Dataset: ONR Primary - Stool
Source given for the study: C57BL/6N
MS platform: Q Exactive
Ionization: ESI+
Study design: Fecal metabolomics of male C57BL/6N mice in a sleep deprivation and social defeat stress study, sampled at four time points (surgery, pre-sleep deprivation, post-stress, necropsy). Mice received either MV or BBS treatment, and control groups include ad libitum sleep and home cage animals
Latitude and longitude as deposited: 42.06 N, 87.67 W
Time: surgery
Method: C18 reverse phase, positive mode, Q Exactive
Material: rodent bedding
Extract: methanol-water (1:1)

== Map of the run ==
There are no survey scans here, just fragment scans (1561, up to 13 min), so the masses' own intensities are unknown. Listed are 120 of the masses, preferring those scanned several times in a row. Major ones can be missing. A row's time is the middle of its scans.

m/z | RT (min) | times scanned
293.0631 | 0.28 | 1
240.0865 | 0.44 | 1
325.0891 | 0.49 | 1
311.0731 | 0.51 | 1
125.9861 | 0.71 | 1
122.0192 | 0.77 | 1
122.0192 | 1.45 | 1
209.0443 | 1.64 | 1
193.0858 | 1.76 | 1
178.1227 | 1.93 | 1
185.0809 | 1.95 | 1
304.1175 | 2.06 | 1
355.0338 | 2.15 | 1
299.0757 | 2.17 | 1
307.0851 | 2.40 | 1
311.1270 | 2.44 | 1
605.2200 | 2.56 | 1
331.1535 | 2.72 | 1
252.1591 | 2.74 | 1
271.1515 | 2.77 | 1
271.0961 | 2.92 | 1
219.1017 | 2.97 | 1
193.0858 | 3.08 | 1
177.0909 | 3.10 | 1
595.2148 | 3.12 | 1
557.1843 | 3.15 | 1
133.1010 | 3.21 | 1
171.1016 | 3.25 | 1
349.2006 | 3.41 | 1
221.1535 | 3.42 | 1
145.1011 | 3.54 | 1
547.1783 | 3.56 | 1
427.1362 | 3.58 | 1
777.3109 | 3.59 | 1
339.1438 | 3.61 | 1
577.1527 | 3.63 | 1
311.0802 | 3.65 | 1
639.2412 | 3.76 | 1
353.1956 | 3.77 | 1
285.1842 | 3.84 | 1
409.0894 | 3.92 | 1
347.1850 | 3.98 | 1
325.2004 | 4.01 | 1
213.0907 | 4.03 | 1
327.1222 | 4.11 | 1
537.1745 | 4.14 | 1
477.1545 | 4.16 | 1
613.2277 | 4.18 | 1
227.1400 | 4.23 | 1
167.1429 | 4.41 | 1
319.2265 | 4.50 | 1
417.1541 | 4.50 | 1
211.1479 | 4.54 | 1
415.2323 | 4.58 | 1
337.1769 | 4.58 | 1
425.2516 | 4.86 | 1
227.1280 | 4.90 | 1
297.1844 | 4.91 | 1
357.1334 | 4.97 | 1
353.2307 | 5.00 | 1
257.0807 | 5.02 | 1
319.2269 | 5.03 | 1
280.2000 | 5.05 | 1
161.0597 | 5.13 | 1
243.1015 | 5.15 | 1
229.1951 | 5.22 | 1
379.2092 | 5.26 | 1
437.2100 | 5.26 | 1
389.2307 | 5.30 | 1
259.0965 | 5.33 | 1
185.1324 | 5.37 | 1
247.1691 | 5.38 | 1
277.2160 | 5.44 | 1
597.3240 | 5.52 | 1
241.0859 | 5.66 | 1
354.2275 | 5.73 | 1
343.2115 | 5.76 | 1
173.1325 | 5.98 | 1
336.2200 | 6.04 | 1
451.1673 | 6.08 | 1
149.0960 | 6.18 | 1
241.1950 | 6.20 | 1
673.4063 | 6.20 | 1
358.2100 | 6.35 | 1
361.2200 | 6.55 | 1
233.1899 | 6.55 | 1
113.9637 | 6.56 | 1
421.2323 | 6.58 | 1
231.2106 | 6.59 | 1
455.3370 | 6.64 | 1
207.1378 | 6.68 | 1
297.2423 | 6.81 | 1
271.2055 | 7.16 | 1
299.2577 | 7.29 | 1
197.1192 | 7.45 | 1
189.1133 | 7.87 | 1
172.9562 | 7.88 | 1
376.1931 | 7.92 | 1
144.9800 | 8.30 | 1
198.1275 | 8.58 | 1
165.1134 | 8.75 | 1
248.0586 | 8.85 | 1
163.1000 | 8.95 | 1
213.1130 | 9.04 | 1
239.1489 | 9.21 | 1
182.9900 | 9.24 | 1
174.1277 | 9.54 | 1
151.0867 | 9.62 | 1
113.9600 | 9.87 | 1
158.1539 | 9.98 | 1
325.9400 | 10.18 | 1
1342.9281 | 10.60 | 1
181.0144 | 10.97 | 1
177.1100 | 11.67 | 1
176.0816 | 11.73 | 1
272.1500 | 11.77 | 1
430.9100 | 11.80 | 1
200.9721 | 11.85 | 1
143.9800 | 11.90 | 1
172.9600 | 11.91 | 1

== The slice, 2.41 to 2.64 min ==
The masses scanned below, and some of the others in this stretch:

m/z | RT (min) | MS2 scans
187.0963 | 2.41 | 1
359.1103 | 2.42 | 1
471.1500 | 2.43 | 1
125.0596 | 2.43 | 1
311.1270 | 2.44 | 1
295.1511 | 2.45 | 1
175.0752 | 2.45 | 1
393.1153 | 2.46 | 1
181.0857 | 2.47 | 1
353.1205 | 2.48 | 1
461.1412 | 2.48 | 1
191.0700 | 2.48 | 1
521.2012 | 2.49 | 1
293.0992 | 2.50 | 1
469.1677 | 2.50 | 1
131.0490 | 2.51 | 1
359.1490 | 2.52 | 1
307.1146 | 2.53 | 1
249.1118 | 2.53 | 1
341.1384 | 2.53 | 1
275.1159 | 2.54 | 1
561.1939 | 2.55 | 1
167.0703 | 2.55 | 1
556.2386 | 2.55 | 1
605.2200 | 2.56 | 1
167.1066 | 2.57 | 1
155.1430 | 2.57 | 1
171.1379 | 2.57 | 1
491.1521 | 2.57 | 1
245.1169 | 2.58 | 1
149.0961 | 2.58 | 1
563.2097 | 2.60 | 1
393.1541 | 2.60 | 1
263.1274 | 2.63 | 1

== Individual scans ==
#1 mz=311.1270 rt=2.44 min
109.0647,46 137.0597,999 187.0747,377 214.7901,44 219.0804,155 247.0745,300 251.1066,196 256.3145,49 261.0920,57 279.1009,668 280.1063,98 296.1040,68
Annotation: The ion is C19H19O4+.
Assigned peaks:
109.0647 C7H9O+
137.0597 C8H9O2+
187.0747 C12H11O2+
219.0804 C16H11O+ (loss of C3H8O3)
247.0745 C17H11O2+
251.1066 C17H15O2+ (loss of C2H4O2)
261.0920 C18H13O2+
279.1009 C18H15O3+ (loss of CH4O)

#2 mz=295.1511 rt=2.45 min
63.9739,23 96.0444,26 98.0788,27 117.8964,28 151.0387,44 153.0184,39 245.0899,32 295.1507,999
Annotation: Tentative composition C14H24NaO5+. Another ion of the same compound would help confirm this.

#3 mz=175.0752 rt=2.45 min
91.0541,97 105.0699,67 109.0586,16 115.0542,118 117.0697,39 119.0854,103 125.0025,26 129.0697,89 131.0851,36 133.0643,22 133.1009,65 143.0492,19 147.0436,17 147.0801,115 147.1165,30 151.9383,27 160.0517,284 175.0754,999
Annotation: The ion is C11H11O2+.
Assigned peaks:
91.0541 C7H7+ (loss of C4H4O2)
105.0699 C8H9+ (loss of C3H2O2)
115.0542 C9H7+ (loss of C2H4O2)
117.0697 C9H9+ (loss of C2H2O2)
119.0854 C9H11+ (loss of C2O2)
129.0697 C10H9+ (loss of CH2O2)
131.0851 C10H11+ (loss of CO2)
133.0643 C9H9O+ (loss of C2H2O)
143.0492 C10H7O+ (loss of CH4O)
147.0436 C9H7O2+ (loss of C2H4)
147.0801 C10H11O+ (loss of CO)
160.0517 C10H8O2+•
175.0754 precursor

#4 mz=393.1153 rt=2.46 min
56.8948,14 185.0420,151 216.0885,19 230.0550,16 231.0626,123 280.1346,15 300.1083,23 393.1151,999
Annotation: Ion C17H22NaO9+, likely [M+Na]+ of C17H22O9; structure open.
Ranked candidates for C17H22O9 [M+Na]+:
sinapaldehyde glucoside, COc1cc(C=CC=O)cc(OC)c1OC1OC(CO)C(O)C(O)C1O 0.12
something else 0.88
Assigned peaks:
185.0420 C6H10NaO5+
230.0550 C11H11NaO4+•
231.0626 C11H12NaO4+
393.1151 precursor

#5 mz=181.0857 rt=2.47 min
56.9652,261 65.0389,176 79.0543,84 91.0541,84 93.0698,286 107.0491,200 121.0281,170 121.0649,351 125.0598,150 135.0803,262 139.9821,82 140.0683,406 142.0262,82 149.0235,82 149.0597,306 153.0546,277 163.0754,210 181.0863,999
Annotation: The ion is C10H13O3+.
Assigned peaks:
65.0389 C5H5+
79.0543 C6H7+
91.0541 C7H7+ (loss of C3H6O3)
93.0698 C7H9+ (loss of C3H4O3)
107.0491 C7H7O+ (loss of C3H6O2)
121.0281 C7H5O2+ (loss of C3H8O)
121.0649 C8H9O+ (loss of C2H4O2)
125.0598 C7H9O2+ (loss of C3H4O)
135.0803 C9H11O+ (loss of CH2O2)
149.0597 C9H9O2+ (loss of CH4O)
153.0546 C8H9O3+ (loss of C2H4)
163.0754 C10H11O2+ (loss of H2O)
181.0863 precursor

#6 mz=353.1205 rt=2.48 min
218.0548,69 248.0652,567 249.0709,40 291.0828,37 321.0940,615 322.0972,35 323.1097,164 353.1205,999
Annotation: Tentative composition C15H22NaO8+.
Assigned peaks:
218.0548 C10H11NaO4+•
248.0652 C11H13NaO5+•
321.0940 C14H18NaO7+ (loss of CH4O)
323.1097 C14H20NaO7+ (loss of CH2O)
353.1205 precursor

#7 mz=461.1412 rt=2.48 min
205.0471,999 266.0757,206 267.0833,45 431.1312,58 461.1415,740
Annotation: Ion C21H26NaO10+, likely [M+Na]+ of C21H26O10; structure open.
Ranked candidates for C21H26O10 [M+Na]+:
COc1cc(C(=O)C(CO)Oc2c(OC)cc(C(O)C(O)CO)cc2OC)ccc1O (in silico) 0.23
something else 0.77
Assigned peaks:
205.0471 C9H10NaO4+
266.0757 C11H15NaO6+•
267.0833 C11H16NaO6+
431.1312 C20H24NaO9+ (loss of CH2O)
461.1415 precursor

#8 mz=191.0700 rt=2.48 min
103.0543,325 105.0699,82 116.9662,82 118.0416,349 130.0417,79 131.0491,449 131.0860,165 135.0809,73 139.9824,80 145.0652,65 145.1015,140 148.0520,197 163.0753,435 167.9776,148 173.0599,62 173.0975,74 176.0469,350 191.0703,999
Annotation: The ion is C11H11O3+.
Assigned peaks:
103.0543 C8H7+ (loss of C3H4O3)
105.0699 C8H9+ (loss of C3H2O3)
118.0416 C8H6O+•
130.0417 C9H6O+•
131.0491 C9H7O+ (loss of C2H4O2)
135.0809 C9H11O+ (loss of C2O2)
145.0652 C10H9O+ (loss of CH2O2)
148.0520 C9H8O2+•
163.0753 C10H11O2+ (loss of CO)
173.0599 C11H9O2+ (loss of H2O)
176.0469 C10H8O3+•
191.0703 precursor

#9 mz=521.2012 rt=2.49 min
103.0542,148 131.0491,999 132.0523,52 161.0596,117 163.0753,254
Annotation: The ion is C26H33O11+.
Assigned peaks:
103.0542 C8H7+
131.0491 C9H7O+
161.0596 C10H9O2+
163.0753 C10H11O2+

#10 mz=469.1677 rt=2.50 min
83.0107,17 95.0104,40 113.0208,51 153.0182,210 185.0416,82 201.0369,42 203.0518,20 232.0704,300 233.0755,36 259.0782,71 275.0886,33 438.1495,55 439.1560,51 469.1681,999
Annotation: Tentatively COc1cc(C=CCO)cc(OC)c1OC(CO)COC1OC(CO)C(O)C(O)C1O or a related isomer (C20H30O11, [M+Na]+).
Assigned peaks:
83.0107 C2H4NaO2+
95.0104 C3H4NaO2+
113.0208 C3H6NaO3+
153.0182 C7H5O4+
185.0416 C6H10NaO5+
201.0369 C6H10NaO6+
203.0518 C6H12NaO6+
232.0704 C11H13NaO4+•
259.0782 C9H16NaO7+
275.0886 C13H16NaO5+
438.1495 C19H27NaO10+•
469.1681 precursor

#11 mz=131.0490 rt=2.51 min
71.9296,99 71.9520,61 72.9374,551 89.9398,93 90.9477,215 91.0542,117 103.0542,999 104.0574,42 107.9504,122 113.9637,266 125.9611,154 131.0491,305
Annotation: The ion is C9H7O+.

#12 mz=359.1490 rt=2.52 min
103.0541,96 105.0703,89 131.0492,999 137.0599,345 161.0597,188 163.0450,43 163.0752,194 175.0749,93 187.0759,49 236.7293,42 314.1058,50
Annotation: The ion is C20H23O6+.
Assigned peaks:
103.0541 C8H7+
105.0703 C8H9+
131.0492 C9H7O+
137.0599 C8H9O2+
161.0597 C10H9O2+
163.0752 C10H11O2+
175.0749 C11H11O2+
187.0759 C12H11O2+

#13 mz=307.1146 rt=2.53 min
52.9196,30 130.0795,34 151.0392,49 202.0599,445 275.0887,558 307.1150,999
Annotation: Tentative composition C14H20NaO6+.
Assigned peaks:
151.0392 C8H7O3+
202.0599 C10H11NaO3+•
275.0887 C13H16NaO5+ (loss of CH4O)
307.1150 precursor

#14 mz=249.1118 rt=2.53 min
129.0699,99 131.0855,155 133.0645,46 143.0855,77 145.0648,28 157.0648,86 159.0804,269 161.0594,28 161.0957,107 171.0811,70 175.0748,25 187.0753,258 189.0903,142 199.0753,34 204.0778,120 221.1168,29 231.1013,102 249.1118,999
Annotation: The ion is C14H17O4+.
Assigned peaks:
129.0699 C10H9+
131.0855 C10H11+
133.0645 C9H9O+
143.0855 C11H11+
145.0648 C10H9O+
157.0648 C11H9O+ (loss of C3H8O3)
159.0804 C11H11O+ (loss of C3H6O3)
161.0594 C10H9O2+ (loss of C4H8O2)
161.0957 C11H13O+ (loss of C3H4O3)
171.0811 C12H11O+ (loss of C2H6O3)
175.0748 C11H11O2+ (loss of C3H6O2)
187.0753 C12H11O2+ (loss of C2H6O2)
189.0903 C12H13O2+ (loss of C2H4O2)
199.0753 C13H11O2+
204.0778 C12H12O3+•
221.1168 C13H17O3+ (loss of CO)
231.1013 C14H15O3+ (loss of H2O)
249.1118 precursor

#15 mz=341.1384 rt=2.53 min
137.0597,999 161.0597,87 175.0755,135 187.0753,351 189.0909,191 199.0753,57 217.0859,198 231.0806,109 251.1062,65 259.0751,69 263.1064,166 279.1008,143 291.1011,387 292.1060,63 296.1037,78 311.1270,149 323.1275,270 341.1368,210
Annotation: The ion is C20H21O5+.
Assigned peaks:
137.0597 C8H9O2+
161.0597 C10H9O2+
175.0755 C11H11O2+
187.0753 C12H11O2+
189.0909 C12H13O2+
199.0753 C13H11O2+
217.0859 C13H13O3+
231.0806 C17H11O+
251.1062 C17H15O2+ (loss of C3H6O3)
259.0751 C18H11O2+
263.1064 C18H15O2+ (loss of C2H6O3)
279.1008 C18H15O3+ (loss of C2H6O2)
291.1011 C19H15O3+
311.1270 C19H19O4+ (loss of CH2O)
323.1275 C20H19O4+ (loss of H2O)
341.1368 precursor

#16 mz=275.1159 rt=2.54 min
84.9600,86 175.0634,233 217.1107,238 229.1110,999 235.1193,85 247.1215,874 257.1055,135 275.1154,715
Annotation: Mass differences fit H2O to 257.1055, CO to 247.1215, CH2O2 to 229.1110.

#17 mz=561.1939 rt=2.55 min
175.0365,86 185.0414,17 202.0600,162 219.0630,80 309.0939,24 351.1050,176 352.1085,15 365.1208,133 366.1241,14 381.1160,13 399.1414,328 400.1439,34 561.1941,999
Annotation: Ion C26H34NaO12+, likely [M+Na]+ of C26H34O12; structure open. Likely class: Lignan glycosides.
Ranked candidates for C26H34O12 [M+Na]+:
Citrusin A, COc1cc(C=CCO)ccc1OC(CO)C(O)c1ccc(OC2OC(CO)C(O)C(O)C2O)c(OC)c1 0.45
COc1cc(C(O)C(COC2OC(CO)C(O)C(O)C2O)Oc2ccc(C=CCO)cc2OC)ccc1O 0.04
COc1ccc(C=CCO)cc1OC(CO)C(O)c1ccc(OC2OC(CO)C(O)C(O)C2O)c(OC)c1 0.03
something else 0.48
Assigned peaks:
175.0365 C8H8NaO3+
185.0414 C6H10NaO5+
202.0600 C10H11NaO3+•
219.0630 C10H12NaO4+
309.0939 C13H18NaO7+
351.1050 C15H20NaO8+
365.1208 C16H22NaO8+
381.1160 C16H22NaO9+
399.1414 C20H24NaO7+
561.1941 precursor

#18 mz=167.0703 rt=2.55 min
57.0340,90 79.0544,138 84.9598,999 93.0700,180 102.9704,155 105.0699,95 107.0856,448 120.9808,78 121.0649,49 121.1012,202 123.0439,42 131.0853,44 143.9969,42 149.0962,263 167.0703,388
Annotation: Ion C9H11O3+, likely [M+H]+ of C9H10O3; structure open. Some main peaks are unassigned, so the spectrum may be mixed.

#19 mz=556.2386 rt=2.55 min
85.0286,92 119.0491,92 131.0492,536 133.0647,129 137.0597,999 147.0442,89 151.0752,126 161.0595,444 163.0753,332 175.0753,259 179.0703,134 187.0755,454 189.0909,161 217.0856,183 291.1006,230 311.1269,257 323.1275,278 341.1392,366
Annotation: Elutes with scan 17, and the two masses fit one molecule, C26H34O12, as [M+Na]+ there and [M+NH4]+ here. Tentatively COc1cc(C(OC2OC(CO)C(O)C(O)C2O)C(CO)Oc2ccc(C=CCO)cc2OC)ccc1O or a related isomer (C26H34O12, [M+NH4]+).
Assigned peaks:
85.0286 C4H5O2+
119.0491 C8H7O+
131.0492 C9H7O+
133.0647 C9H9O+
137.0597 C8H9O2+
147.0442 C9H7O2+
151.0752 C9H11O2+
161.0595 C10H9O2+
163.0753 C10H11O2+
175.0753 C11H11O2+
179.0703 C10H11O3+
187.0755 C12H11O2+
189.0909 C12H13O2+
217.0856 C13H13O3+

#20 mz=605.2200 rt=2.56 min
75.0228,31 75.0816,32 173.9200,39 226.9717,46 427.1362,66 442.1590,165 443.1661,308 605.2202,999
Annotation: The ion is C28H38NaO13+.

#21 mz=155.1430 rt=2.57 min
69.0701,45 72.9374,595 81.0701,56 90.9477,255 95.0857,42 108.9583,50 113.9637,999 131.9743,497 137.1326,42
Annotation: Ion C10H19O+, likely [M+H]+ of C10H18O; structure open. Some main peaks are unassigned, so the spectrum may be mixed.

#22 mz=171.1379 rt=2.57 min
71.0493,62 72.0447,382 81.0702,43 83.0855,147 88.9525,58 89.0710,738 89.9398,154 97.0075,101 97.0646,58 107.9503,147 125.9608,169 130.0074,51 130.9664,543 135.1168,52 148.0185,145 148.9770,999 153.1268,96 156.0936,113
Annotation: Tentative composition C10H19O2+. The call may need more than this one scan. Some main peaks are unassigned, so the spectrum may be mixed.

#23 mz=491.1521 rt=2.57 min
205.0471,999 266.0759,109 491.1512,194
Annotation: Ion C22H28NaO11+, likely [M+Na]+ of C22H28O11; structure open. A better scan would help confirm this.
Ranked candidates for C22H28O11 [M+Na]+:
COc1cc(C(=O)C(CO)Oc2c(OC)cc(C(O)C(O)CO)cc2OC)cc(OC)c1O (in silico) 0.17
something else 0.83
Assigned peaks:
205.0471 C9H10NaO4+
266.0759 C11H15NaO6+•
491.1512 precursor

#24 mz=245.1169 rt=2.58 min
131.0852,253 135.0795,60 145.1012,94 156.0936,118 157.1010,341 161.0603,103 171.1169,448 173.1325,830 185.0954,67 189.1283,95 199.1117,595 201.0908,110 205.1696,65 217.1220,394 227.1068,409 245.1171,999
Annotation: The ion is C15H17O3+.
Assigned peaks:
131.0852 C10H11+
135.0795 C9H11O+
145.1012 C11H13+
156.0936 C12H12+•
157.1010 C12H13+ (loss of C3H4O3)
161.0603 C10H9O2+ (loss of C5H8O)
171.1169 C13H15+ (loss of C2H2O3)
173.1325 C13H17+ (loss of C2O3)
185.0954 C13H13O+ (loss of C2H4O2)
189.1283 C13H17O+ (loss of C2O2)
199.1117 C14H15O+ (loss of CH2O2)
201.0908 C13H13O2+ (loss of C2H4O)
217.1220 C14H17O2+ (loss of CO)
227.1068 C15H15O2+ (loss of H2O)
245.1171 precursor

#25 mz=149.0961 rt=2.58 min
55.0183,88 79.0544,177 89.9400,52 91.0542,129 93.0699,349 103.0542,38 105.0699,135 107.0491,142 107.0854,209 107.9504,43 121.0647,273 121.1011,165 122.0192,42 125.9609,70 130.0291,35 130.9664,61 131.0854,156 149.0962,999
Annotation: The ion is C10H13O+.
Ranked candidates for C10H14O2 [M+H-H2O]+:
4-cyclohexa-1,5-dien-1-ylbutanoic acid, O=C(O)CCCC1=CCCC=C1 0.04
something else 0.96
Assigned peaks:
55.0183 C3H3O+ (loss of C7H10)
79.0544 C6H7+ (loss of C4H6O)
91.0542 C7H7+ (loss of C3H6O)
93.0699 C7H9+ (loss of C3H4O)
103.0542 C8H7+ (loss of C2H6O)
105.0699 C8H9+ (loss of C2H4O)
107.0491 C7H7O+ (loss of C3H6)
107.0854 C8H11+ (loss of C2H2O)
121.0647 C8H9O+ (loss of C2H4)
121.1011 C9H13+ (loss of CO)
131.0854 C10H11+ (loss of H2O)
149.0962 precursor

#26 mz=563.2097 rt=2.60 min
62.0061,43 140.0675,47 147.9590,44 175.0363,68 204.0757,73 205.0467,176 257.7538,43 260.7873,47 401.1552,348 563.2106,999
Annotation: Tentative composition C26H36NaO12+.

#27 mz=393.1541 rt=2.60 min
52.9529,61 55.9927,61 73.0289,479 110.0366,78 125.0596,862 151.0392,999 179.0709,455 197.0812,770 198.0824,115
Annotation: The ion is C20H25O8+.
Assigned peaks:
73.0289 C3H5O2+
125.0596 C7H9O2+
151.0392 C8H7O3+
179.0709 C10H11O3+
197.0812 C10H13O4+

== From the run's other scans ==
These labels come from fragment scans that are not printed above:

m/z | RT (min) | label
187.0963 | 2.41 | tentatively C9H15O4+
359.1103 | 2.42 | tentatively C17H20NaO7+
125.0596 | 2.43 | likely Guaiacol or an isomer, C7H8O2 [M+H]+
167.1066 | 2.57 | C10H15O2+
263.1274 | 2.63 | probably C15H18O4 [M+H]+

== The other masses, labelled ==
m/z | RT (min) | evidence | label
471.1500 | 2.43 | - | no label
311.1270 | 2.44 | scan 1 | C19H19O4+
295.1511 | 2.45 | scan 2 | tentatively C14H24NaO5+
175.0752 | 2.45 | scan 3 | C11H11O2+
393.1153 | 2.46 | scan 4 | probably C17H22O9 [M+Na]+
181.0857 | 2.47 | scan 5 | C10H13O3+
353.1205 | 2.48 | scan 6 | tentatively C15H22NaO8+
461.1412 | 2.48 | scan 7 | probably C21H26O10 [M+Na]+
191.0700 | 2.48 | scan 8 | C11H11O3+
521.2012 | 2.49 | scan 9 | C26H33O11+
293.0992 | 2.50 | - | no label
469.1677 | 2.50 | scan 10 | tentatively COc1cc(C=CCO)cc(OC)c1OC(CO)COC1OC(CO)C(O)C(O)C1O or an isomer, C20H30O11 [M+Na]+
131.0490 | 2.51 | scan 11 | probably C9H7O+
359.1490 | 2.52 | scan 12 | C20H23O6+
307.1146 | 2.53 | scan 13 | tentatively C14H20NaO6+
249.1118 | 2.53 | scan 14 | C14H17O4+
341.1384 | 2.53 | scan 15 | C20H21O5+
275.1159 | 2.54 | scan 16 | no label
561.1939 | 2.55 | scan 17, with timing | probably [M+Na]+ of the molecule that gives 556.2386 (C26H34O12)
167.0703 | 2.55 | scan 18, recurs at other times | probably C9H10O3 [M+H]+ (the spectrum may be mixed) (perhaps background, or a peak's tail)
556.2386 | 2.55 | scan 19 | tentatively COc1cc(C(OC2OC(CO)C(O)C(O)C2O)C(CO)Oc2ccc(C=CCO)cc2OC)ccc1O or an isomer, C26H34O12 [M+NH4]+
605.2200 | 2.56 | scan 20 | probably C28H38NaO13+
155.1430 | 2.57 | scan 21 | probably C10H18O [M+H]+ (the spectrum may be mixed)
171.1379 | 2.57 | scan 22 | tentatively C10H19O2+ (the spectrum may be mixed)
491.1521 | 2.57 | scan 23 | probably C22H28O11 [M+Na]+
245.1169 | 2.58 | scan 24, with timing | probably [M+H-H2O]+ of the molecule that gives 263.1274 (C15H18O4)
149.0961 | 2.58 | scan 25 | C10H13O+
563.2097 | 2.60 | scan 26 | tentatively C26H36NaO12+
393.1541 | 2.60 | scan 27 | C20H25O8+

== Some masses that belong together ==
- At 2.55 min, 2 masses probably come from one molecule, tentatively COc1cc(C(OC2OC(CO)C(O)C(O)C2O)C(CO)Oc2ccc(C=CCO)cc2OC)ccc1O or an isomer (C26H34O12): 556.2386 [M+NH4]+ and 561.1939 [M+Na]+.
- At 2.63 min, 2 masses probably come from one molecule, C15H18O4: 263.1274 [M+H]+ and 245.1169 [M+H-H2O]+.